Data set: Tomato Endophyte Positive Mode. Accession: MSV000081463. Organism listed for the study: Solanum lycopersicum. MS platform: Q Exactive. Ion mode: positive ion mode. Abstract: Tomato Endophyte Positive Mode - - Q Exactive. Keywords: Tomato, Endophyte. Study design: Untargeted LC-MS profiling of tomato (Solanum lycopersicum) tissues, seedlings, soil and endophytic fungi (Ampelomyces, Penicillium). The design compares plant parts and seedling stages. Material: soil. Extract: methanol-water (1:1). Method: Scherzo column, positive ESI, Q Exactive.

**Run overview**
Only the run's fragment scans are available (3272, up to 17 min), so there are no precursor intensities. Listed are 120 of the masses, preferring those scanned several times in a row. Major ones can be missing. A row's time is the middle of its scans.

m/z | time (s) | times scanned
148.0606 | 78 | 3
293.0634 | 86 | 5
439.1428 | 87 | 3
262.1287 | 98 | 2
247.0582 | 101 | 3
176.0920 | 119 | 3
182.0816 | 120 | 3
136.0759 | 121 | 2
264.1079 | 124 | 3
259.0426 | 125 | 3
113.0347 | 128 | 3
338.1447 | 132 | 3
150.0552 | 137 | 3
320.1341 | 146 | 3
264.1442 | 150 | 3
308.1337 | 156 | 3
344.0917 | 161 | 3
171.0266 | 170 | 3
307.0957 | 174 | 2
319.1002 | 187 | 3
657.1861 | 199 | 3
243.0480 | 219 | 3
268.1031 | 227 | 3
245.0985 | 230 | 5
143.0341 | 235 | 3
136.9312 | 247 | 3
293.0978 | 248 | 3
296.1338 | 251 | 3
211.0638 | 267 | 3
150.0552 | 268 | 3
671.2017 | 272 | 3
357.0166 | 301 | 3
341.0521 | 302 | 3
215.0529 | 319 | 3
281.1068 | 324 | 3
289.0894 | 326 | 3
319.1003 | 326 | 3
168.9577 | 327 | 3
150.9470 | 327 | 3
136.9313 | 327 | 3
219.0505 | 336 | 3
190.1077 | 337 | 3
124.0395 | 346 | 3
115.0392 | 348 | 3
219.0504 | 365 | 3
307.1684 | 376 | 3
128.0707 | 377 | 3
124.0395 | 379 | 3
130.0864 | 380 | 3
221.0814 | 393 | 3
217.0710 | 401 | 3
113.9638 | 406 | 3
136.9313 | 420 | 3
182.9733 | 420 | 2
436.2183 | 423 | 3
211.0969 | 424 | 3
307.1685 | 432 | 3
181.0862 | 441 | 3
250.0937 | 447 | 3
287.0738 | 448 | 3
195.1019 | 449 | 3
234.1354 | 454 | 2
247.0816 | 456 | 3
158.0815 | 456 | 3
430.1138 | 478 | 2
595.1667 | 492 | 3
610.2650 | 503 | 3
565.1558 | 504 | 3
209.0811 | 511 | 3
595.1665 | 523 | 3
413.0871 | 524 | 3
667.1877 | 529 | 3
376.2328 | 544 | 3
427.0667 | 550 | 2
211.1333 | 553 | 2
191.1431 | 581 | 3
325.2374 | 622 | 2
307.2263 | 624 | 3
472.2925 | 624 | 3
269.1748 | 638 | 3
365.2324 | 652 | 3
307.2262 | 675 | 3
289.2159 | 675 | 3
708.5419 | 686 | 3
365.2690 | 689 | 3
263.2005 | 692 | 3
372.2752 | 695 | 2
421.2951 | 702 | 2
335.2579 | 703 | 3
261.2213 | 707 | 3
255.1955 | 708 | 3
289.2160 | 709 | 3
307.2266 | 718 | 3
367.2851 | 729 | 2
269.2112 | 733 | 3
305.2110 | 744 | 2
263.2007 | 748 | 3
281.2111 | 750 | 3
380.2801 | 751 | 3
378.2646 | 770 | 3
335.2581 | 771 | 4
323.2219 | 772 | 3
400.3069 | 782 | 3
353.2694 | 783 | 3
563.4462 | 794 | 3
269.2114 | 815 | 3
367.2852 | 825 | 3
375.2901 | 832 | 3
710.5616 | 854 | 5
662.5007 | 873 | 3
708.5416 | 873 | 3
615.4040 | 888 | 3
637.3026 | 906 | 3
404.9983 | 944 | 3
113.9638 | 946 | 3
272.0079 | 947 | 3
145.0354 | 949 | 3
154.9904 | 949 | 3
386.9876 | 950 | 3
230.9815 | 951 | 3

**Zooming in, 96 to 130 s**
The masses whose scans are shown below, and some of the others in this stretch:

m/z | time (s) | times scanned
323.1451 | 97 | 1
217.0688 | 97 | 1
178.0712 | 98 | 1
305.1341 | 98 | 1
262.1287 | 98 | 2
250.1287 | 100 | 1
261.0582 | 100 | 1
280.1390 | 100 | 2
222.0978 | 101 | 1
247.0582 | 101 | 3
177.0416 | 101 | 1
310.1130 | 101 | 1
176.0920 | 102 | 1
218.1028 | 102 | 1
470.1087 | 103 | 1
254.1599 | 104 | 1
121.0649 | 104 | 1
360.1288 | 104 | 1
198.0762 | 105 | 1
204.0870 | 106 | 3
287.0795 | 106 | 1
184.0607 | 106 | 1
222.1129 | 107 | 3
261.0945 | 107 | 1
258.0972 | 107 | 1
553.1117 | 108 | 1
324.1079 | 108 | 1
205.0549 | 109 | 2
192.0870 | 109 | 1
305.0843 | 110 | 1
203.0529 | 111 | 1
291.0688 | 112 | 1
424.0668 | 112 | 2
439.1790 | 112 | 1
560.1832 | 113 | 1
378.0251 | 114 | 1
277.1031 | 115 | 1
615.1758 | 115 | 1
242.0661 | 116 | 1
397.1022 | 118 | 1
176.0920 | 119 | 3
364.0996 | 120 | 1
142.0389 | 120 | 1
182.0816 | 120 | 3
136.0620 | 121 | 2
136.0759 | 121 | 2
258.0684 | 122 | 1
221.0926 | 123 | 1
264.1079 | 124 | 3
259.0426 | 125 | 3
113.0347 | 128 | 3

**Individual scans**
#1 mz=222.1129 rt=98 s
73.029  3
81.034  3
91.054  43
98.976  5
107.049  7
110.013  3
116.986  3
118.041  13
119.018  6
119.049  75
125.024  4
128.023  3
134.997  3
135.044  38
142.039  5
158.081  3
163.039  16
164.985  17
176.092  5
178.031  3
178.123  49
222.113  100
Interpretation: Ion formula C12H16NO3+; adduct and structure open.
Assigned peaks:
222.113: C12H16NO3+ precursor
178.123: C11H16NO+ (CO2 lost)
163.039: C9H7O3+ (C3H9N lost)
135.044: C8H7O2+ (C4H9NO lost)
125.024: C6H5O3+ (C6H11N lost)
119.049: C8H7O+
118.041: C8H6O+•
107.049: C7H7O+
91.054: C7H7+
81.034: C5H5O+
73.029: C3H5O2+

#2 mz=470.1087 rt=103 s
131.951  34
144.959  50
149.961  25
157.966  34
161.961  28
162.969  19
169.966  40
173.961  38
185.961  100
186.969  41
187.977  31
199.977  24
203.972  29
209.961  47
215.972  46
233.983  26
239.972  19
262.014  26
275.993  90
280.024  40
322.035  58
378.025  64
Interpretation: Likely iron adduct ion: FeC16H30O12+.

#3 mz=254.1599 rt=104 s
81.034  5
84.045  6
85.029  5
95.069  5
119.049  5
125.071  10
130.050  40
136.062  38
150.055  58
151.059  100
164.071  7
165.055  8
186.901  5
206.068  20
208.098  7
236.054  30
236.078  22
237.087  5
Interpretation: Ion formula probably C10H24NO6+. The call may need more than this one scan.

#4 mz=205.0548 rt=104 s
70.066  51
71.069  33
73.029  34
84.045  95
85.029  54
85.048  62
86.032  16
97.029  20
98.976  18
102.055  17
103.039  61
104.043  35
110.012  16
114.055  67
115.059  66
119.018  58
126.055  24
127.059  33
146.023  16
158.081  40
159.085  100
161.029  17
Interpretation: Low-mass fragments fit 103.039 C4H7O3+, 97.029 C5H5O2+, 85.029 C4H5O2+, 73.029 C3H5O2+.

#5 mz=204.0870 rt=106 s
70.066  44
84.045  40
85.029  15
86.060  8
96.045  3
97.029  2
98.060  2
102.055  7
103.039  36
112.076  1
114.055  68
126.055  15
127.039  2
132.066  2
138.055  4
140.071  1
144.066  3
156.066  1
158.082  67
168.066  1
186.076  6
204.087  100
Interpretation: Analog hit: Glucosamine | NC1C(O)OC(CO)C(O)C1O | [M+H-H2O]+ | delta +42.0106 | +C2H2O. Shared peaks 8, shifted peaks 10. Ion formula C8H14NO5+. The scaffold is a hypothesis.
Assigned peaks:
204.087: C8H14NO5+ precursor
186.076: C8H12NO4+ (H2O lost)
168.066: C8H10NO3+ (2 H2O lost)
158.082: C7H12NO3+ (CH2O2 lost)
156.066: C7H10NO3+ (CH4O2 lost)
144.066: C6H10NO3+ (C2H4O2 lost)
140.071: C7H10NO2+ (CH2O2 + H2O lost)
138.055: C7H8NO2+
132.066: C5H10NO3+ (C3H4O2 lost)
127.039: C6H7O3+ (C2H7NO2 lost)
126.055: C6H8NO2+ (C2H6O3 lost)
114.055: C5H8NO2+ (C3H6O3 lost)
112.076: C6H10NO+ (C2H4O4 lost)
103.039: C4H7O3+
102.055: C4H8NO2+
98.060: C5H8NO+
97.029: C5H5O2+
96.045: C5H6NO+
86.060: C4H8NO+
85.029: C4H5O2+
84.045: C4H6NO+
70.066: C4H8N+

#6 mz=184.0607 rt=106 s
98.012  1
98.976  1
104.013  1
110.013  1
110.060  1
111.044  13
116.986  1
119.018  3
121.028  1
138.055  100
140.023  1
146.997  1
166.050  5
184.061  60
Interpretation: Likely formula C8H9NO4 ([M+H]+, ion C8H10NO4+).
Assigned peaks:
184.061: C8H10NO4+ precursor
166.050: C8H8NO3+ (H2O lost)
138.055: C7H8NO2+ (CH2O2 lost)
111.044: C6H7O2+ (C2H3NO2 lost)

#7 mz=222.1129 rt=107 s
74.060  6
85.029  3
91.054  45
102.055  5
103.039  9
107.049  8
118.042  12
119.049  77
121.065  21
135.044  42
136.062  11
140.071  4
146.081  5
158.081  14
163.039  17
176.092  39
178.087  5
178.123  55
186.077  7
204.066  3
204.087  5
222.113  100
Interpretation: Ion formula C12H16NO3+; adduct and structure open.
Assigned peaks:
222.113: C12H16NO3+ precursor
178.123: C11H16NO+ (CO2 lost)
178.087: C10H12NO2+ (C2H4O lost)
163.039: C9H7O3+ (C3H9N lost)
158.081: C7H12NO3+ (C5H4 lost)
146.081: C6H12NO3+ (C6H4 lost)
140.071: C7H10NO2+ (C5H6O lost)
135.044: C8H7O2+ (C4H9NO lost)
121.065: C8H9O+
119.049: C8H7O+
118.042: C8H6O+•
107.049: C7H7O+
103.039: C4H7O3+
102.055: C4H8NO2+
91.054: C7H7+
85.029: C4H5O2+
74.060: C3H8NO+

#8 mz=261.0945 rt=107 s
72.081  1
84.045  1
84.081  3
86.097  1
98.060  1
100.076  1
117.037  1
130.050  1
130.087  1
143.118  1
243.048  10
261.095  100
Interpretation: Low-mass fragments fit 130.087 C6H12NO2+, 130.050 C5H8NO3+, 100.076 C5H10NO+, 98.060 C5H8NO+, 86.097 C5H12N+, 84.081 C5H10N+, 84.045 C4H6NO+, 72.081 C4H10N+. Often a marker: 84.081 (lysine or pipecolate immonium); isomers are possible.

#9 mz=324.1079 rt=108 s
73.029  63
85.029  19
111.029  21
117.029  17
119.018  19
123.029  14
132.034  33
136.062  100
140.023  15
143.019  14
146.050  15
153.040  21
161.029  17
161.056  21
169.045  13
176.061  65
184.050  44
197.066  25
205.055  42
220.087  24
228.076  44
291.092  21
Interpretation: Low-mass fragments fit 136.062 C5H6N5+, 85.029 C4H5O2+, 73.029 C3H5O2+. Often a marker: 136.062 (protonated adenine); isomers are possible.

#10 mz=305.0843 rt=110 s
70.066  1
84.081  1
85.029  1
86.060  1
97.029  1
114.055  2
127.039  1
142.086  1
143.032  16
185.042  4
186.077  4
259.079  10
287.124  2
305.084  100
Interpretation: Likely formula C10H18O9 ([M+Na]+, ion C10H18NaO9+).
Chance of each structure for C10H18O9 [M+Na]+:
O=C(O)C(O)CCOC1OC(CO)C(O)C(O)C1O (in silico), p=0.13
CC(O)(COC1OC(CO)C(O)C(O)C1O)C(=O)O, p=0.04
not listed, p=0.83
Assigned peaks:
305.084: C10H18NaO9+ precursor
259.079: C9H16NaO7+ (CH2O2 lost)
185.042: C6H10NaO5+
143.032: C4H8NaO4+
97.029: C5H5O2+
85.029: C4H5O2+

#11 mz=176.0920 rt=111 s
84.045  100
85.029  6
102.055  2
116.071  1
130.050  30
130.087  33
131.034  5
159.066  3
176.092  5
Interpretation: Ion formula C7H14NO4+; adduct and structure open. Class: Carboxylic acids and derivatives.
Assigned peaks:
176.092: C7H14NO4+ precursor
131.034: C5H7O4+ (C2H7N lost)
130.087: C6H12NO2+ (CH2O2 lost)
130.050: C5H8NO3+ (C2H6O lost)
85.029: C4H5O2+ (C3H9NO2 lost)
84.045: C4H6NO+ (C3H8O3 lost)

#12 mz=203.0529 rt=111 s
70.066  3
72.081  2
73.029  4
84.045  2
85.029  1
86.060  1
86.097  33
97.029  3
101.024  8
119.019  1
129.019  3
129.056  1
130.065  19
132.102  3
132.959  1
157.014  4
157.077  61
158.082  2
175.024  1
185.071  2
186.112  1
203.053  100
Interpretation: Low-mass fragments fit 157.077 C10H9N2+, 157.014 C6H5O5+, 130.065 C9H8N+, 129.019 C5H5O4+, 73.029 C3H5O2+. Often a marker: 130.065 (indole methylene); isomers are possible.

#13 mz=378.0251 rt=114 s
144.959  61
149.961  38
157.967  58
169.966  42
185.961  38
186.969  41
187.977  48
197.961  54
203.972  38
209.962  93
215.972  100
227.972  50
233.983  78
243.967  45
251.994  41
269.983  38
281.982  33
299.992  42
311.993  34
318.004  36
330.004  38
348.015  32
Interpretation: Likely inorganic or metal-containing ion.

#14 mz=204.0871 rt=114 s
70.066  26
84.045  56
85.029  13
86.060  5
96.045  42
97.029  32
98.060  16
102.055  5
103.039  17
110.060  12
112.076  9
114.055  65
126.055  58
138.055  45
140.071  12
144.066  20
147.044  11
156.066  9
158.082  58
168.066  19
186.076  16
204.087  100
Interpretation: Ion formula C8H14NO5+; adduct and structure open.
Assigned peaks:
204.087: C8H14NO5+ precursor
186.076: C8H12NO4+ (H2O lost)
168.066: C8H10NO3+ (2 H2O lost)
158.082: C7H12NO3+ (CH2O2 lost)
156.066: C7H10NO3+ (CH4O2 lost)
144.066: C6H10NO3+ (C2H4O2 lost)
140.071: C7H10NO2+ (CH2O2 + H2O lost)
138.055: C7H8NO2+
126.055: C6H8NO2+ (C2H6O3 lost)
114.055: C5H8NO2+ (C3H6O3 lost)
112.076: C6H10NO+ (C2H4O4 lost)
110.060: C6H8NO+ (C2H6O4 lost)
103.039: C4H7O3+
102.055: C4H8NO2+
98.060: C5H8NO+
97.029: C5H5O2+
96.045: C5H6NO+
86.060: C4H8NO+
85.029: C4H5O2+
84.045: C4H6NO+
70.066: C4H8N+

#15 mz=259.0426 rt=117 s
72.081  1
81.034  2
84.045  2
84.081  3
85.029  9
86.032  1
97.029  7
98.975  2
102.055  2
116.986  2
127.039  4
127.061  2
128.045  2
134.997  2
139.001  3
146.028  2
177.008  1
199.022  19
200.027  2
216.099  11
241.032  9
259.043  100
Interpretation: Mass differences fit H2O to 241.032, C2H4O2 to 199.022. Low-mass fragments fit 127.039 C6H7O3+, 97.029 C5H5O2+, 85.029 C4H5O2+, 84.045 C4H6NO+, 81.034 C5H5O+.

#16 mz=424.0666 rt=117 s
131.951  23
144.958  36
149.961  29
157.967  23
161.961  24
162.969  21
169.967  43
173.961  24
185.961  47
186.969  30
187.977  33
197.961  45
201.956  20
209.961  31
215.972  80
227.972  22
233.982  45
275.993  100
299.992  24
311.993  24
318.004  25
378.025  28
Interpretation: Likely inorganic or metal-containing ion.

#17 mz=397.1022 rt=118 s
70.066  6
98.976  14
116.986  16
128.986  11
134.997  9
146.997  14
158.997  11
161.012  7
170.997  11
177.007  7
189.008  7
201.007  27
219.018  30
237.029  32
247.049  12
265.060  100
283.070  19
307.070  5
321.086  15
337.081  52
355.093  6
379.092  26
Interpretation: Likely metal adduct ion.

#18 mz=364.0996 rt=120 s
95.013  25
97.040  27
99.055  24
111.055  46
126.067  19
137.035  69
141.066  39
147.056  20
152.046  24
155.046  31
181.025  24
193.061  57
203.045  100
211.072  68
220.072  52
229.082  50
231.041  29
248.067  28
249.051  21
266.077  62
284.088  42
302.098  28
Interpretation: Low-mass fragments fit 155.046 C6H7N2O3+, 152.046 C6H6N3O2+, 141.066 C6H9N2O2+, 126.067 C5H8N3O+, 111.055 C5H7N2O+, 99.055 C4H7N2O+, 97.040 C4H5N2O+, 95.013 C5H3O2+. Formula candidates: C12H18N3O10+ 0.28.

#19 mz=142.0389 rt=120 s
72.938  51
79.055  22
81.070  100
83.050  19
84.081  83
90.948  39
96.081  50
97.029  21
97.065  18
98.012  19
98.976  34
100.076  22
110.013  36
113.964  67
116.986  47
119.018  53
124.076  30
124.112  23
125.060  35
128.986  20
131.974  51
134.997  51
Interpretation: Mass differences fit CH4O to 110.013. Low-mass fragments fit 97.029 C5H5O2+, 79.055 C6H7+.

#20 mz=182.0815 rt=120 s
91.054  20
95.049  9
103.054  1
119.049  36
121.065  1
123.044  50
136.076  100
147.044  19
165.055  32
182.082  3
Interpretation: [M+H]+, C9H11NO3, NC(Cc1ccc(O)cc1)C(=O)O, Tyrosine [level 2].
Assigned peaks:
182.082: C9H12NO3+ precursor
165.055: C9H9O3+ (NH3 lost)
147.044: C9H7O2+ (H2O + NH3 lost)
136.076: C8H10NO+ (CH2O2 lost)
123.044: C7H7O2+ (C2H5NO lost)
119.049: C8H7O+ (CH5NO2 lost)
95.049: C6H7O+ (C3H5NO2 lost)
91.054: C7H7+ (C2H5NO3 lost)

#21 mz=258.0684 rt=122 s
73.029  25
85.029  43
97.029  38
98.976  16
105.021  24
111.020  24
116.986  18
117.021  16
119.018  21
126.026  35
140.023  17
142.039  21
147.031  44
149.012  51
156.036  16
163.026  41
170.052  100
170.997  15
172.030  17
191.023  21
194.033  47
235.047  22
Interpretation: Mass differences fit C5H8O4 to 126.026. Low-mass fragments fit 73.029 C3H5O2+.

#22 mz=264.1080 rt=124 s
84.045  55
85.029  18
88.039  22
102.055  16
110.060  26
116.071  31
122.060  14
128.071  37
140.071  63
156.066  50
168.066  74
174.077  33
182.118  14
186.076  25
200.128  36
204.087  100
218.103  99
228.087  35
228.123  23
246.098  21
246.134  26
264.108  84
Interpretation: Likely formula C10H17NO7 ([M+H]+, ion C10H18NO7+).
Chance of each structure for C10H17NO7 [M+H]+:
CC(O)C(NC(CCCC(=O)O)C(=O)O)C(=O)O, p=0.27
not listed, p=0.73
Assigned peaks:
264.108: C10H18NO7+ precursor
246.098: C10H16NO6+ (H2O lost)
228.087: C10H14NO5+ (2 H2O lost)
218.103: C9H16NO5+ (CH2O2 lost)
204.087: C8H14NO5+ (C2H4O2 lost)
186.076: C8H12NO4+ (C2H6O3 lost)
174.077: C7H12NO4+ (C3H6O3 lost)
168.066: C8H10NO3+
156.066: C7H10NO3+
140.071: C7H10NO2+
128.071: C6H10NO2+
122.060: C7H8NO+
116.071: C5H10NO2+
110.060: C6H8NO+
102.055: C4H8NO2+
88.039: C3H6NO2+
85.029: C4H5O2+
84.045: C4H6NO+

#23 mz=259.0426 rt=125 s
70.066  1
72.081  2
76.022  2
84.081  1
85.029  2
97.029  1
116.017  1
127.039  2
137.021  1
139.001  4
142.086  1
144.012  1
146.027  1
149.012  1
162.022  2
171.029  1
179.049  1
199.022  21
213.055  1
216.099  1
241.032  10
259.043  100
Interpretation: Likely formula C8H12O8 ([M+Na]+, ion C8H12NaO8+).
Assigned peaks:
259.043: C8H12NaO8+ precursor
241.032: C8H10NaO7+ (H2O lost)
199.022: C6H8NaO6+ (C2H4O2 lost)
139.001: C4H4NaO4+
127.039: C6H7O3+
97.029: C5H5O2+
85.029: C4H5O2+

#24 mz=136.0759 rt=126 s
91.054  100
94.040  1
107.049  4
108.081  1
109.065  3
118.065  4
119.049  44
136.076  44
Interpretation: Ion formula C8H10NO+; adduct and structure open. Possibly formed in the source.
Assigned peaks:
136.076: C8H10NO+ precursor
119.049: C8H7O+ (NH3 lost)
107.049: C7H7O+ (CH3N lost)
91.054: C7H7+ (CH3NO lost)

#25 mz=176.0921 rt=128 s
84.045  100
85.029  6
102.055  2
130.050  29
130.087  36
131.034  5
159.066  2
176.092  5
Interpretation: Ion formula C7H14NO4+; adduct and structure open.
Assigned peaks:
176.092: C7H14NO4+ precursor
131.034: C5H7O4+ (C2H7N lost)
130.087: C6H12NO2+ (CH2O2 lost)
130.050: C5H8NO3+ (C2H6O lost)
85.029: C4H5O2+ (C3H9NO2 lost)
84.045: C4H6NO+ (C3H8O3 lost)

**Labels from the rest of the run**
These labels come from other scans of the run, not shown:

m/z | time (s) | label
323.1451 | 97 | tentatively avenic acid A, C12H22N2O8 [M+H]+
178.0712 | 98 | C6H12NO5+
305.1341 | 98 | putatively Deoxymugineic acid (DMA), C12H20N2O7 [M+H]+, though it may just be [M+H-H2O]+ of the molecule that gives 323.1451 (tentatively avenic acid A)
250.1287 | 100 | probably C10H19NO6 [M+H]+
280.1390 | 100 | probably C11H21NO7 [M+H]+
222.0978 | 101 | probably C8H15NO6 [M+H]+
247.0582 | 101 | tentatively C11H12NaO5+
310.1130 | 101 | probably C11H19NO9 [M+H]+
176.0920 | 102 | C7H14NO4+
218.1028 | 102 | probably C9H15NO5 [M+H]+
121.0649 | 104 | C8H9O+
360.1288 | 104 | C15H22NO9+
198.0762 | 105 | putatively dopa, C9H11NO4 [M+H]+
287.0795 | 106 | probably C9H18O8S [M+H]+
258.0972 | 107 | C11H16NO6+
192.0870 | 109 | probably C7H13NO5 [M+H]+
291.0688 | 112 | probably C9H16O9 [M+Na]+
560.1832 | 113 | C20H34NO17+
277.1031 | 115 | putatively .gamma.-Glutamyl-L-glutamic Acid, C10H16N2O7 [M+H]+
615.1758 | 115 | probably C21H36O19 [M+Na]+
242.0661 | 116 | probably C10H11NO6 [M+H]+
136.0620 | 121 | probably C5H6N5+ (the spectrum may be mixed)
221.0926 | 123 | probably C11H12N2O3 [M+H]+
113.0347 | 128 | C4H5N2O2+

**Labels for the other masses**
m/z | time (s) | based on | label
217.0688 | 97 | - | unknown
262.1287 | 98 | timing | probably [M+H-H2O]+ of the molecule that gives 280.1390 (C11H21NO7)
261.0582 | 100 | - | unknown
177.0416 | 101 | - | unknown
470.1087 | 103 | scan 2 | probably an iron adduct ion
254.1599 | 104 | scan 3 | tentatively C10H24NO6+
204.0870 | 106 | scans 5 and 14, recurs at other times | C8H14NO5+ (perhaps background, or a peak's tail)
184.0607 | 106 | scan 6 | probably C8H9NO4 [M+H]+
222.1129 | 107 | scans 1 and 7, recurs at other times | C12H16NO3+ (perhaps background, or a peak's tail)
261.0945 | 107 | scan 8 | unknown
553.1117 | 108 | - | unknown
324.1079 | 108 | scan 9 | unknown
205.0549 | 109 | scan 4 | unknown
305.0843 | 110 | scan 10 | probably C10H18O9 [M+Na]+
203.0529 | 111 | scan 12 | unknown
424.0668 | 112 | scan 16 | probably an inorganic or metal-containing ion
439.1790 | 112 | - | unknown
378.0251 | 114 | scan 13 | probably an inorganic or metal-containing ion
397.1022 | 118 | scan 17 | probably a metal adduct ion
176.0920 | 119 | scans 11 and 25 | C7H14NO4+
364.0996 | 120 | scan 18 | unknown
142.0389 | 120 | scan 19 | unknown
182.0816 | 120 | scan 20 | putatively Tyrosine, C9H11NO3 [M+H]+
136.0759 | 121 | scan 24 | C8H10NO+
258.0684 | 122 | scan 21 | unknown
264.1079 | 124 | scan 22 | probably C10H17NO7 [M+H]+
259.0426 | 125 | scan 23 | probably C8H12O8 [M+Na]+

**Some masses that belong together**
- At 100 s, 2 masses probably come from one molecule, C11H21NO7: 280.1390 [M+H]+ and 262.1287 [M+H-H2O]+.